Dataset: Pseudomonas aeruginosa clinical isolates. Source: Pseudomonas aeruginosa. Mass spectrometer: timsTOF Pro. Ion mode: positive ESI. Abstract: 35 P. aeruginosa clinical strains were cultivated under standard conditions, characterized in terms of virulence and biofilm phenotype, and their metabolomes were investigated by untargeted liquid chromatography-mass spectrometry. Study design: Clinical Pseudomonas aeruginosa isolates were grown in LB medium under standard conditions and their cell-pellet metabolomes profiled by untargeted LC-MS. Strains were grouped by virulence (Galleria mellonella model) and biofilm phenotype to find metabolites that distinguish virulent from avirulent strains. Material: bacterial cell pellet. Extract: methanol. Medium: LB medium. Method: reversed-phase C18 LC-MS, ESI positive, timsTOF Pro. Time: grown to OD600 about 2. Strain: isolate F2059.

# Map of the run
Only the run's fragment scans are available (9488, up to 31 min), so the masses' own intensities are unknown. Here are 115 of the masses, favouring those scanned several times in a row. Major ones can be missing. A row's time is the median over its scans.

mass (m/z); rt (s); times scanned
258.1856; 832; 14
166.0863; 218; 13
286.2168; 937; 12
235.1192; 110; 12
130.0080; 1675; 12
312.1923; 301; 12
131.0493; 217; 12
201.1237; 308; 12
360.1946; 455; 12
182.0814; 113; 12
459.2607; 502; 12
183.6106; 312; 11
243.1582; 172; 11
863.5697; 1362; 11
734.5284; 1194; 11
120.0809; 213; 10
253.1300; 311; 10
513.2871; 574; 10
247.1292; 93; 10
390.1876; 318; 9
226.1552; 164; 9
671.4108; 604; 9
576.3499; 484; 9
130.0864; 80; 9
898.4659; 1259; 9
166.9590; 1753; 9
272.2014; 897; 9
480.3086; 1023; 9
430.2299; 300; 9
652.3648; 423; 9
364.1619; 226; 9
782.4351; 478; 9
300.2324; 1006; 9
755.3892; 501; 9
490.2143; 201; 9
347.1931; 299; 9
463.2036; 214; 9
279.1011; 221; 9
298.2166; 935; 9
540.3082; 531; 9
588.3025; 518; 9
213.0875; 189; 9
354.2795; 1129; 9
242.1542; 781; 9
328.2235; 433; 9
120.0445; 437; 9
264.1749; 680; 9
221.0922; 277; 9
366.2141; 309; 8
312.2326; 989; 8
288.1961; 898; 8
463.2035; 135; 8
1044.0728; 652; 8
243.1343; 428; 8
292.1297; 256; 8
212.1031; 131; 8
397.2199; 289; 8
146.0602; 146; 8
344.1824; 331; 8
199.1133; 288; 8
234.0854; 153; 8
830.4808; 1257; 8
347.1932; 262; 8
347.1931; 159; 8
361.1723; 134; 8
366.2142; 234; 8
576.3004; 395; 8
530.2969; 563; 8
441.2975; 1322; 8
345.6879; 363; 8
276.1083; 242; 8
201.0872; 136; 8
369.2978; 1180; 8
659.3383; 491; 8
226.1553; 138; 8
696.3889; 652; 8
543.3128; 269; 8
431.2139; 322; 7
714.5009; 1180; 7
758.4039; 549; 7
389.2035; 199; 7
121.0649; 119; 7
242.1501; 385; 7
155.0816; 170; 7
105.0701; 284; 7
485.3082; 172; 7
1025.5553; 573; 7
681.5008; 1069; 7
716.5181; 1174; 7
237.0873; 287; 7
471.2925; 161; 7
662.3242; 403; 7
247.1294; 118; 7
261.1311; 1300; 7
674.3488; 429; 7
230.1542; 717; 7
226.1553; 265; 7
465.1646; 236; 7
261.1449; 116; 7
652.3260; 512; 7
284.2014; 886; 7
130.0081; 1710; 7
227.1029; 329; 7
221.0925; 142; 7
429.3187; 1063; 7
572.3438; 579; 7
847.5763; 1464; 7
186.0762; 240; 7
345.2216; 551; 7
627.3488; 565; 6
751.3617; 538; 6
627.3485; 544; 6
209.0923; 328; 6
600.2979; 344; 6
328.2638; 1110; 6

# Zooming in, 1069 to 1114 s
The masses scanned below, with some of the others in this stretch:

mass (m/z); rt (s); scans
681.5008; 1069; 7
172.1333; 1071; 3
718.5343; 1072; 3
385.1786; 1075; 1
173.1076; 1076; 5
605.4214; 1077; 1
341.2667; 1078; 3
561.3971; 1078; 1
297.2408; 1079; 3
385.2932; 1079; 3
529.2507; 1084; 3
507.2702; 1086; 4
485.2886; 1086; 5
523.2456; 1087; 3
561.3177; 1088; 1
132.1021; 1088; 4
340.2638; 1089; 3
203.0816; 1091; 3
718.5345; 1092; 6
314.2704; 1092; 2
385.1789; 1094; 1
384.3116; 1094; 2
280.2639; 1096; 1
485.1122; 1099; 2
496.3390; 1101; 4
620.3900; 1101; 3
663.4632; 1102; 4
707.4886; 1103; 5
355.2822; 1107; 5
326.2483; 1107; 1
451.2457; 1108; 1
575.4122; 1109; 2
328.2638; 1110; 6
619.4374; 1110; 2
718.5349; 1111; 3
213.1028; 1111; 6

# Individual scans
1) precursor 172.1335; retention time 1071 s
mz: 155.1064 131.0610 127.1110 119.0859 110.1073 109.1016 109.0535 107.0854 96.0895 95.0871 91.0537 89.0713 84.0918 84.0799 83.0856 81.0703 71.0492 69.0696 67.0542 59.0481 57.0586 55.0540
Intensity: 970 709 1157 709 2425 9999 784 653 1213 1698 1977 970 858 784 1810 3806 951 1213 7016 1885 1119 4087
Ion formula C9H18NO2+; adduct and structure open. Confidence 1.00.
Assigned peaks: 155.1064 C9H15O2+ (NH3 lost); 127.1110 C8H15O+ (CH3NO lost); 119.0859 C9H11+ (2 H2O + NH3 lost); 109.1016 C8H13+ (CH5NO2 lost); 107.0854 C8H11+; 91.0537 C7H7+; 83.0856 C6H11+ (C3H7NO2 lost); 81.0703 C6H9+ (C3H9NO2 lost); 71.0492 C4H7O+ (C5H11NO lost); 69.0696 C5H9+ (C4H9NO2 lost); 67.0542 C5H7+ (C4H11NO2 lost); 55.0540 C4H7+ (C5H11NO2 lost)

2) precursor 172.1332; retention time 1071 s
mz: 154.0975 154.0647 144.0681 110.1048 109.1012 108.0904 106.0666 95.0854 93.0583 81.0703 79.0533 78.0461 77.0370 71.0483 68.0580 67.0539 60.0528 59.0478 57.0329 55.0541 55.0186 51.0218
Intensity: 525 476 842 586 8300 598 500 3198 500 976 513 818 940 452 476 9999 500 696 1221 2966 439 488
Ion formula C9H18NO2+; adduct and structure open. Confidence 1.00.
Assigned peaks: 109.1012 C8H13+ (CH5NO2 lost); 95.0854 C7H11+ (C2H7NO2 lost); 81.0703 C6H9+ (C3H9NO2 lost); 79.0533 C6H7+; 71.0483 C4H7O+ (C5H11NO lost); 67.0539 C5H7+ (C4H11NO2 lost); 57.0329 C3H5O+ (C6H13NO lost); 55.0541 C4H7+ (C5H11NO2 lost); 55.0186 C3H3O+ (C6H15NO lost)

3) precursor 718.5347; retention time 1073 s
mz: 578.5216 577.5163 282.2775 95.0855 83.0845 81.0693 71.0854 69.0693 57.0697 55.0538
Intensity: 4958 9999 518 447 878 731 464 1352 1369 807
Lipid: PE 34:1 (C39H76NO8P, [M+H]+).
Assigned peaks: 95.0855 C7H11+; 81.0693 C6H9+; 71.0854 C5H11+; 69.0693 C5H9+; 57.0697 C4H9+; 55.0538 C4H7+

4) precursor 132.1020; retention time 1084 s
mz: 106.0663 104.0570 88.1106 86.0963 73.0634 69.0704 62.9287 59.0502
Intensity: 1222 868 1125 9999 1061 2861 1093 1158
C6H14NO2+; most likely C6H13NO2 as [M+H]+. No structure assigned. Confidence 0.98.
Assigned peaks: 86.0963 C5H12N+ (CH2O2 lost); 69.0704 C5H9+ (CH5NO2 lost); 59.0502 C3H7O+ (C3H7NO lost)
Candidates for C6H13NO2 [M+H]+, with the chance of each: Leucine, CC(C)CC(N)C(=O)O: 0.35; Norleucine, CCCCC(N)C(=O)O: 0.05; Isoleucine, CCC(C)C(N)C(=O)O: 0.04; not listed: 0.56

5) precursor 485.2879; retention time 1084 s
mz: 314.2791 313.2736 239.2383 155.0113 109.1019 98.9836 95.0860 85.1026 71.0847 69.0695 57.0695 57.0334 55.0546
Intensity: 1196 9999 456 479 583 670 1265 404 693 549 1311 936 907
C22H45O9P, [M+H]+: LPG 16:0 or an isomer (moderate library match).
Assigned peaks: 313.2736 C19H37O3+ (C3H9O6P lost); 239.2383 C16H31O+; 155.0113 C3H8O5P+; 109.1019 C8H13+

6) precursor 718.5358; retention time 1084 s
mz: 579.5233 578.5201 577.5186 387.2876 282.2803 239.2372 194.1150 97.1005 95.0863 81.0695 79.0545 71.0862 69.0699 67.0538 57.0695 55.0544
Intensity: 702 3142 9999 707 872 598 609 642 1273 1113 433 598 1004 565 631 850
phosphatidylethanolamine; PE 34:1; C39H76NO8P; [M+H]+. Sum composition; the individual chains are not resolved.
Assigned peaks: 577.5186 C37H69O4+ (C2H8NO4P lost); 282.2803 C18H36NO+; 239.2372 C16H31O+; 97.1005 C7H13+; 95.0863 C7H11+; 81.0695 C6H9+; 79.0545 C6H7+; 71.0862 C5H11+; 69.0699 C5H9+; 67.0538 C5H7+; 57.0695 C4H9+; 55.0544 C4H7+

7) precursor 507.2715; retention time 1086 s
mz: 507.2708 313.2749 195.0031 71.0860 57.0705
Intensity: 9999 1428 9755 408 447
Appears at about the same time as scan 5, and the two masses fit one molecule, C22H45O9P, as [M+H]+ there and [M+Na]+ here. Likely the lipid LPG 16:0 (C22H45O9P, [M+Na]+). Confidence 0.86.
Assigned peaks: 507.2708 C22H45NaO9P+ precursor; 313.2749 C19H37O3+ (C3H8NaO6P lost); 195.0031 C3H9NaO6P+; 71.0860 C5H11+; 57.0705 C4H9+

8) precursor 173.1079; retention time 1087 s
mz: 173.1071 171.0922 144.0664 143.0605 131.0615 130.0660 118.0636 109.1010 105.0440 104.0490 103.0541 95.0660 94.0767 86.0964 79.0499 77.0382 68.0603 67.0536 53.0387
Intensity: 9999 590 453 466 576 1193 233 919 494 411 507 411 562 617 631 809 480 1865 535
Ion formula C11H13N2+; adduct and structure open. Confidence 0.91.
Assigned peaks: 173.1071 C11H13N2+ precursor; 143.0605 C9H7N2+ (C2H6 lost); 130.0660 C9H8N+ (C2H5N lost); 105.0440 C6H5N2+ (C5H8 lost); 104.0490 C7H6N+ (C4H7N lost); 103.0541 C8H7+ (C3H6N2 lost); 77.0382 C6H5+ (C5H8N2 lost); 67.0536 C5H7+ (C6H6N2 lost); 53.0387 C4H5+ (C7H8N2 lost)

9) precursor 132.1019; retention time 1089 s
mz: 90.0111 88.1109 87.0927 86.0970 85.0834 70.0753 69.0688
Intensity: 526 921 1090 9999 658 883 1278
C6H14NO2+; most likely C6H13NO2 as [M+H]+. No structure assigned. Confidence 0.99.
Assigned peaks: 86.0970 C5H12N+ (CH2O2 lost)
Candidates for C6H13NO2 [M+H]+, with the chance of each: Leucine, CC(C)CC(N)C(=O)O: 0.35; Isoleucine, CCC(C)C(N)C(=O)O: 0.07; not listed: 0.58

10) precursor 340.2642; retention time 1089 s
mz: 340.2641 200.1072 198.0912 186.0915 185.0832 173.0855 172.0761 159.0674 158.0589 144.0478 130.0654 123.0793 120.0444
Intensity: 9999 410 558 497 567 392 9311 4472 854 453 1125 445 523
C23H34NO+; most likely C23H33NO as [M+H]+. No structure assigned. Confidence 0.93. Likely class: Quinolines and derivatives.
Assigned peaks: 340.2641 C23H34NO+ precursor; 200.1072 C13H14NO+ (C10H20 lost); 198.0912 C13H12NO+ (C10H22 lost); 186.0915 C12H12NO+ (C11H22 lost); 172.0761 C11H10NO+ (C12H24 lost); 159.0674 C10H9NO+•; 130.0654 C9H8N+; 120.0444 C7H6NO+
Candidates for C23H33NO [M+H]+, with the chance of each: CCCCC=CCCCCCCCCc1cc(=O)c2ccccc2[nH]1 (in silico): 0.14; not listed: 0.86

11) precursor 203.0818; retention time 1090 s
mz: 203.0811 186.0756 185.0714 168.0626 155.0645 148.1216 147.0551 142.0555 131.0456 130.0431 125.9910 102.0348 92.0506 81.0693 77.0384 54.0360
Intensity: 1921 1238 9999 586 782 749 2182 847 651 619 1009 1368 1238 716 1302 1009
C11H11N2O2+; most likely C11H10N2O2 as [M+H]+. No structure assigned. Confidence 0.95.
Assigned peaks: 203.0811 C11H11N2O2+ precursor; 185.0714 C11H9N2O+ (H2O lost); 147.0551 C8H7N2O+ (C3H4O lost); 102.0348 C7H4N+ (C4H7NO2 lost); 77.0384 C6H5+ (C5H6N2O2 lost)
Candidates for C11H10N2O2 [M+H]+, with the chance of each: Vasicinone, O=c1c2ccccc2nc2n1CCC2O: 0.39; not listed: 0.61

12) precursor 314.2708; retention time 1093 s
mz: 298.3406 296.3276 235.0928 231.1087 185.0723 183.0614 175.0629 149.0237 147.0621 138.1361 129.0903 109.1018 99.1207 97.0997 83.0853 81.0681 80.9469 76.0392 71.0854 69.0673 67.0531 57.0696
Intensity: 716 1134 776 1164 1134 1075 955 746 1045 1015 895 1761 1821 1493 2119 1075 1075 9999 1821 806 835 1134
[M+H]+ of C18H35NO3; a weak lead is N-palmitoylglycine, CCCCCCCCCCCCCCCC(=O)NCC(=O)O or something close to it. A better scan would help confirm this. Confidence 0.65.
Assigned peaks: 129.0903 C7H13O2+ (C11H23NO lost); 109.1018 C8H13+; 83.0853 C6H11+; 76.0392 C2H6NO2+; 71.0854 C5H11+; 57.0696 C4H9+

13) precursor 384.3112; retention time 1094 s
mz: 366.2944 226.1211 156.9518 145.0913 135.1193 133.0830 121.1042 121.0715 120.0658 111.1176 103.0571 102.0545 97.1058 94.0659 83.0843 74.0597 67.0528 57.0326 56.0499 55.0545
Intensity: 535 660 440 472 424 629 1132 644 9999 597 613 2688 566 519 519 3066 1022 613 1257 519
Ion formula C22H42NO4+; adduct and structure open. Confidence 1.00.
Assigned peaks: 120.0658 C4H10NO3+; 111.1176 C8H15+; 102.0545 C4H8NO2+; 94.0659 C6H8N+; 74.0597 C3H8NO+; 57.0326 C3H5O+; 56.0499 C3H6N+; 55.0545 C4H7+

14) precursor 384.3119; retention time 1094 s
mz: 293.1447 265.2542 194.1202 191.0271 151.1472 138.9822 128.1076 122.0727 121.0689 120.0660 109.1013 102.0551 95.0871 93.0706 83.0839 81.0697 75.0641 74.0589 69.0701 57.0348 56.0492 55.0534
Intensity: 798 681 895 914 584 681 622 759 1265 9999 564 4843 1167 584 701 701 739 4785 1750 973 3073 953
Ion formula C22H42NO4+; adduct and structure open. Confidence 1.00.
Assigned peaks: 128.1076 C7H14NO+; 120.0660 C4H10NO3+; 109.1013 C8H13+; 102.0551 C4H8NO2+; 93.0706 C7H9+; 81.0697 C6H9+; 69.0701 C5H9+; 56.0492 C3H6N+; 55.0534 C4H7+

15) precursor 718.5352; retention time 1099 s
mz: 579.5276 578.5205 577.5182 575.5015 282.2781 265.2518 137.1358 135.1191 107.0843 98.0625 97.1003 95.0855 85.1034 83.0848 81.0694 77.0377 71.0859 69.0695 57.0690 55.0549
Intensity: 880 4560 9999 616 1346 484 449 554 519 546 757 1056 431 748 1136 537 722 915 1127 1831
Level 3: PE 34:1 | C39H76NO8P | [M+H]+. Only the total of carbons and double bonds is known.
Assigned peaks: 577.5182 C37H69O4+ (C2H8NO4P lost); 575.5015 C37H67O4+; 265.2518 C18H33O+; 95.0855 C7H11+; 83.0848 C6H11+; 81.0694 C6H9+; 77.0377 C6H5+; 71.0859 C5H11+; 69.0695 C5H9+; 57.0690 C4H9+; 55.0549 C4H7+

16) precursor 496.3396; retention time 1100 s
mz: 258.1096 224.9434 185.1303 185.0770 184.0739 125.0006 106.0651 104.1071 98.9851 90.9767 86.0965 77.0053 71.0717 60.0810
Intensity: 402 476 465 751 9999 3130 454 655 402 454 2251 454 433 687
lysophosphatidylcholine; LPC 16:0; C24H50NO7P; [M+H]+.
Assigned peaks: 258.1096 C8H21NO6P+; 184.0739 C5H15NO4P+; 125.0006 C2H6O4P+; 106.0651 C7H8N+; 104.1071 C5H14NO+; 98.9851 H4O4P+; 86.0965 C5H12N+; 60.0810 C3H10N+

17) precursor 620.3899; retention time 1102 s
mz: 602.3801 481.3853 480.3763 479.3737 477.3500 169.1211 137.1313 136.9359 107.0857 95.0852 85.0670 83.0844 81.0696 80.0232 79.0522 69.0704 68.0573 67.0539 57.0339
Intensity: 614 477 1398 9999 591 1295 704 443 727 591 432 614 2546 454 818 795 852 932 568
By mass alone: 107.0857 C8H11+, 95.0852 C7H11+, 81.0696 C6H9+, 69.0704 C5H9+, 67.0539 C5H7+, 57.0339 C3H5O+. No confident formula. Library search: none.

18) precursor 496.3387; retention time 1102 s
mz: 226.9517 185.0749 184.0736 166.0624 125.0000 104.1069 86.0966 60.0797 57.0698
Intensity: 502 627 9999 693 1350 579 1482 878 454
Lipid: LPC 16:0 (C24H50NO7P, [M+H]+).
Assigned peaks: 184.0736 C5H15NO4P+; 166.0624 C5H13NO3P+; 125.0000 C2H6O4P+; 104.1069 C5H14NO+; 86.0966 C5H12N+; 57.0698 C4H9+

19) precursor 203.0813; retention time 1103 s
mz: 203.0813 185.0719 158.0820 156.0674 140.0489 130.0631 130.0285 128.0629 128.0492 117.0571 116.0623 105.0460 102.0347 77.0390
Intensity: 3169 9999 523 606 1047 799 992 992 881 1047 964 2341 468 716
[M+H]+ of C11H10N2O2. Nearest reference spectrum Vasicinone, O=c1c2ccccc2nc2n1CCC2O; the fit is partial, so an isomer is as likely.
Assigned peaks: 203.0813 C11H11N2O2+ precursor; 185.0719 C11H9N2O+ (H2O lost); 140.0489 C10H6N+ (CH5NO2 lost); 128.0492 C9H6N+ (C2H5NO2 lost); 117.0571 C8H7N+•; 102.0347 C7H4N+ (C4H7NO2 lost); 77.0390 C6H5+ (C5H6N2O2 lost)

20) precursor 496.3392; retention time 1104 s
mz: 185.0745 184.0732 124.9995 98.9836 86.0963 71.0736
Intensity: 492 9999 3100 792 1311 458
lysophosphatidylcholine; LPC 16:0; C24H50NO7P; [M+H]+.
Assigned peaks: 184.0732 C5H15NO4P+; 124.9995 C2H6O4P+; 98.9836 H4O4P+; 86.0963 C5H12N+

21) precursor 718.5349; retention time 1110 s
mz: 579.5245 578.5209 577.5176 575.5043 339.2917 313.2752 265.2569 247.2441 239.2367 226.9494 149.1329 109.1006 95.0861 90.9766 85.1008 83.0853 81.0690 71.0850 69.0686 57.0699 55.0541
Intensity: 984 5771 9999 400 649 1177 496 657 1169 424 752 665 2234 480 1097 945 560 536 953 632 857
Fragments are those of a phosphatidylethanolamine. Mass fits PE 34:1, C39H76NO8P, as [M+H]+.
Assigned peaks: 577.5176 C37H69O4+ (C2H8NO4P lost); 575.5043 C37H67O4+; 313.2752 C19H37O3+; 239.2367 C16H31O+; 149.1329 C11H17+; 109.1006 C8H13+; 95.0861 C7H11+; 85.1008 C6H13+; 83.0853 C6H11+; 81.0690 C6H9+; 71.0850 C5H11+; 57.0699 C4H9+; 55.0541 C4H7+

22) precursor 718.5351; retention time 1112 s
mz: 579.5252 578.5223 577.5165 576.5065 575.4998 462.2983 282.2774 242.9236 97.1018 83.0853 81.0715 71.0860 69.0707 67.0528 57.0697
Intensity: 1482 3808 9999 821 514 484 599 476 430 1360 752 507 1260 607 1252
[M+H]+ of PE 34:1, C39H76NO8P (rule-based lipid annotation).
Assigned peaks: 462.2983 C23H45NO6P+; 97.1018 C7H13+; 83.0853 C6H11+; 71.0860 C5H11+; 69.0707 C5H9+; 57.0697 C4H9+

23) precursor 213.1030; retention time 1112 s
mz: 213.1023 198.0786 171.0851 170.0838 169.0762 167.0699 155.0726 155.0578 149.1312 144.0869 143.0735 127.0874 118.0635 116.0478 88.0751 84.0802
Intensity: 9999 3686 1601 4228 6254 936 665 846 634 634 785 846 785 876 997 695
C13H12N2O, [M+H]+: Harmine or an isomer (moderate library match). O(C)c1ccc2c(c1)[nH]c1c(C)nccc12.
Assigned peaks: 213.1023 C13H13N2O+ precursor; 198.0786 C12H10N2O+•; 170.0838 C11H10N2+•; 169.0762 C11H9N2+ (C2H4O lost); 143.0735 C10H9N+•

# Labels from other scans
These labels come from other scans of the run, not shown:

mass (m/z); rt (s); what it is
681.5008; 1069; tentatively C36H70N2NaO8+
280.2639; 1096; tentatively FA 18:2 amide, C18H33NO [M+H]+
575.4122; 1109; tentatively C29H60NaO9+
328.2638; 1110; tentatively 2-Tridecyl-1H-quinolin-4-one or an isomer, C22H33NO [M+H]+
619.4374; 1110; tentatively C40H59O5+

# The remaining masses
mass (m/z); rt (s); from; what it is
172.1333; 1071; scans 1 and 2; C9H18NO2+
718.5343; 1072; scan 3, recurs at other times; PE 34:1, C39H76NO8P [M+H]+ (perhaps background, or a peak's tail)
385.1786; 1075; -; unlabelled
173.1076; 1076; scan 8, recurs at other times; C11H13N2+ (perhaps background, or a peak's tail)
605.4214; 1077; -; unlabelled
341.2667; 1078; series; probably a PEG-type polymer or detergent, one of a series 44.026 Da apart in neutral mass
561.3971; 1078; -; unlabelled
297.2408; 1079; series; probably a PEG-type polymer or detergent, one of a series 44.026 Da apart in neutral mass
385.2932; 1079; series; probably a PEG-type polymer or detergent, one of a series 44.026 Da apart in neutral mass
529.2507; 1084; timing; probably [M+2Na-H]+ of the molecule that gives 507.2702 (likely LPG 16:0)
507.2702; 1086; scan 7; likely LPG 16:0, C22H45O9P [M+Na]+
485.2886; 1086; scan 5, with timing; probably [M+H]+ of the molecule that gives 507.2702 (likely LPG 16:0)
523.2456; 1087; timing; probably [M+K]+ of the molecule that gives 507.2702 (likely LPG 16:0)
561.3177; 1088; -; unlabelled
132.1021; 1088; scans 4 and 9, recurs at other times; probably C6H13NO2 [M+H]+ (perhaps background, or a peak's tail)
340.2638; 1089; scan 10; probably C23H33NO [M+H]+
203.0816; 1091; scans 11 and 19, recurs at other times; tentatively Vasicinone or an isomer, C11H10N2O2 [M+H]+ (perhaps background, or a peak's tail)
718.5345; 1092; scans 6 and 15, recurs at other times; PE 34:1, C39H76NO8P [M+H]+ (perhaps background, or a peak's tail)
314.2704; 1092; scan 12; tentatively N-palmitoylglycine or an isomer, C18H35NO3 [M+H]+
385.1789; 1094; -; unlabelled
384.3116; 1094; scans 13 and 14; C22H42NO4+
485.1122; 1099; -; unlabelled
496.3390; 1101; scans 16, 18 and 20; LPC 16:0, C24H50NO7P [M+H]+
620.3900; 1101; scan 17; unlabelled
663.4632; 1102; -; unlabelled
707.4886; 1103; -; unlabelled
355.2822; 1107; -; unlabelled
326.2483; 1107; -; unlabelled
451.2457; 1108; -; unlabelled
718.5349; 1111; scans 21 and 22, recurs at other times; PE 34:1, C39H76NO8P [M+H]+ (perhaps background, or a peak's tail)
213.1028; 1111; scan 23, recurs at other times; tentatively Harmine or an isomer, C13H12N2O [M+H]+ (perhaps background, or a peak's tail)

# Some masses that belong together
- At 1086 s, 4 masses probably come from one molecule, likely LPG 16:0 (C22H45O9P): 507.2702 [M+Na]+, 485.2886 [M+H]+, 523.2456 [M+K]+ and 529.2507 [M+2Na-H]+.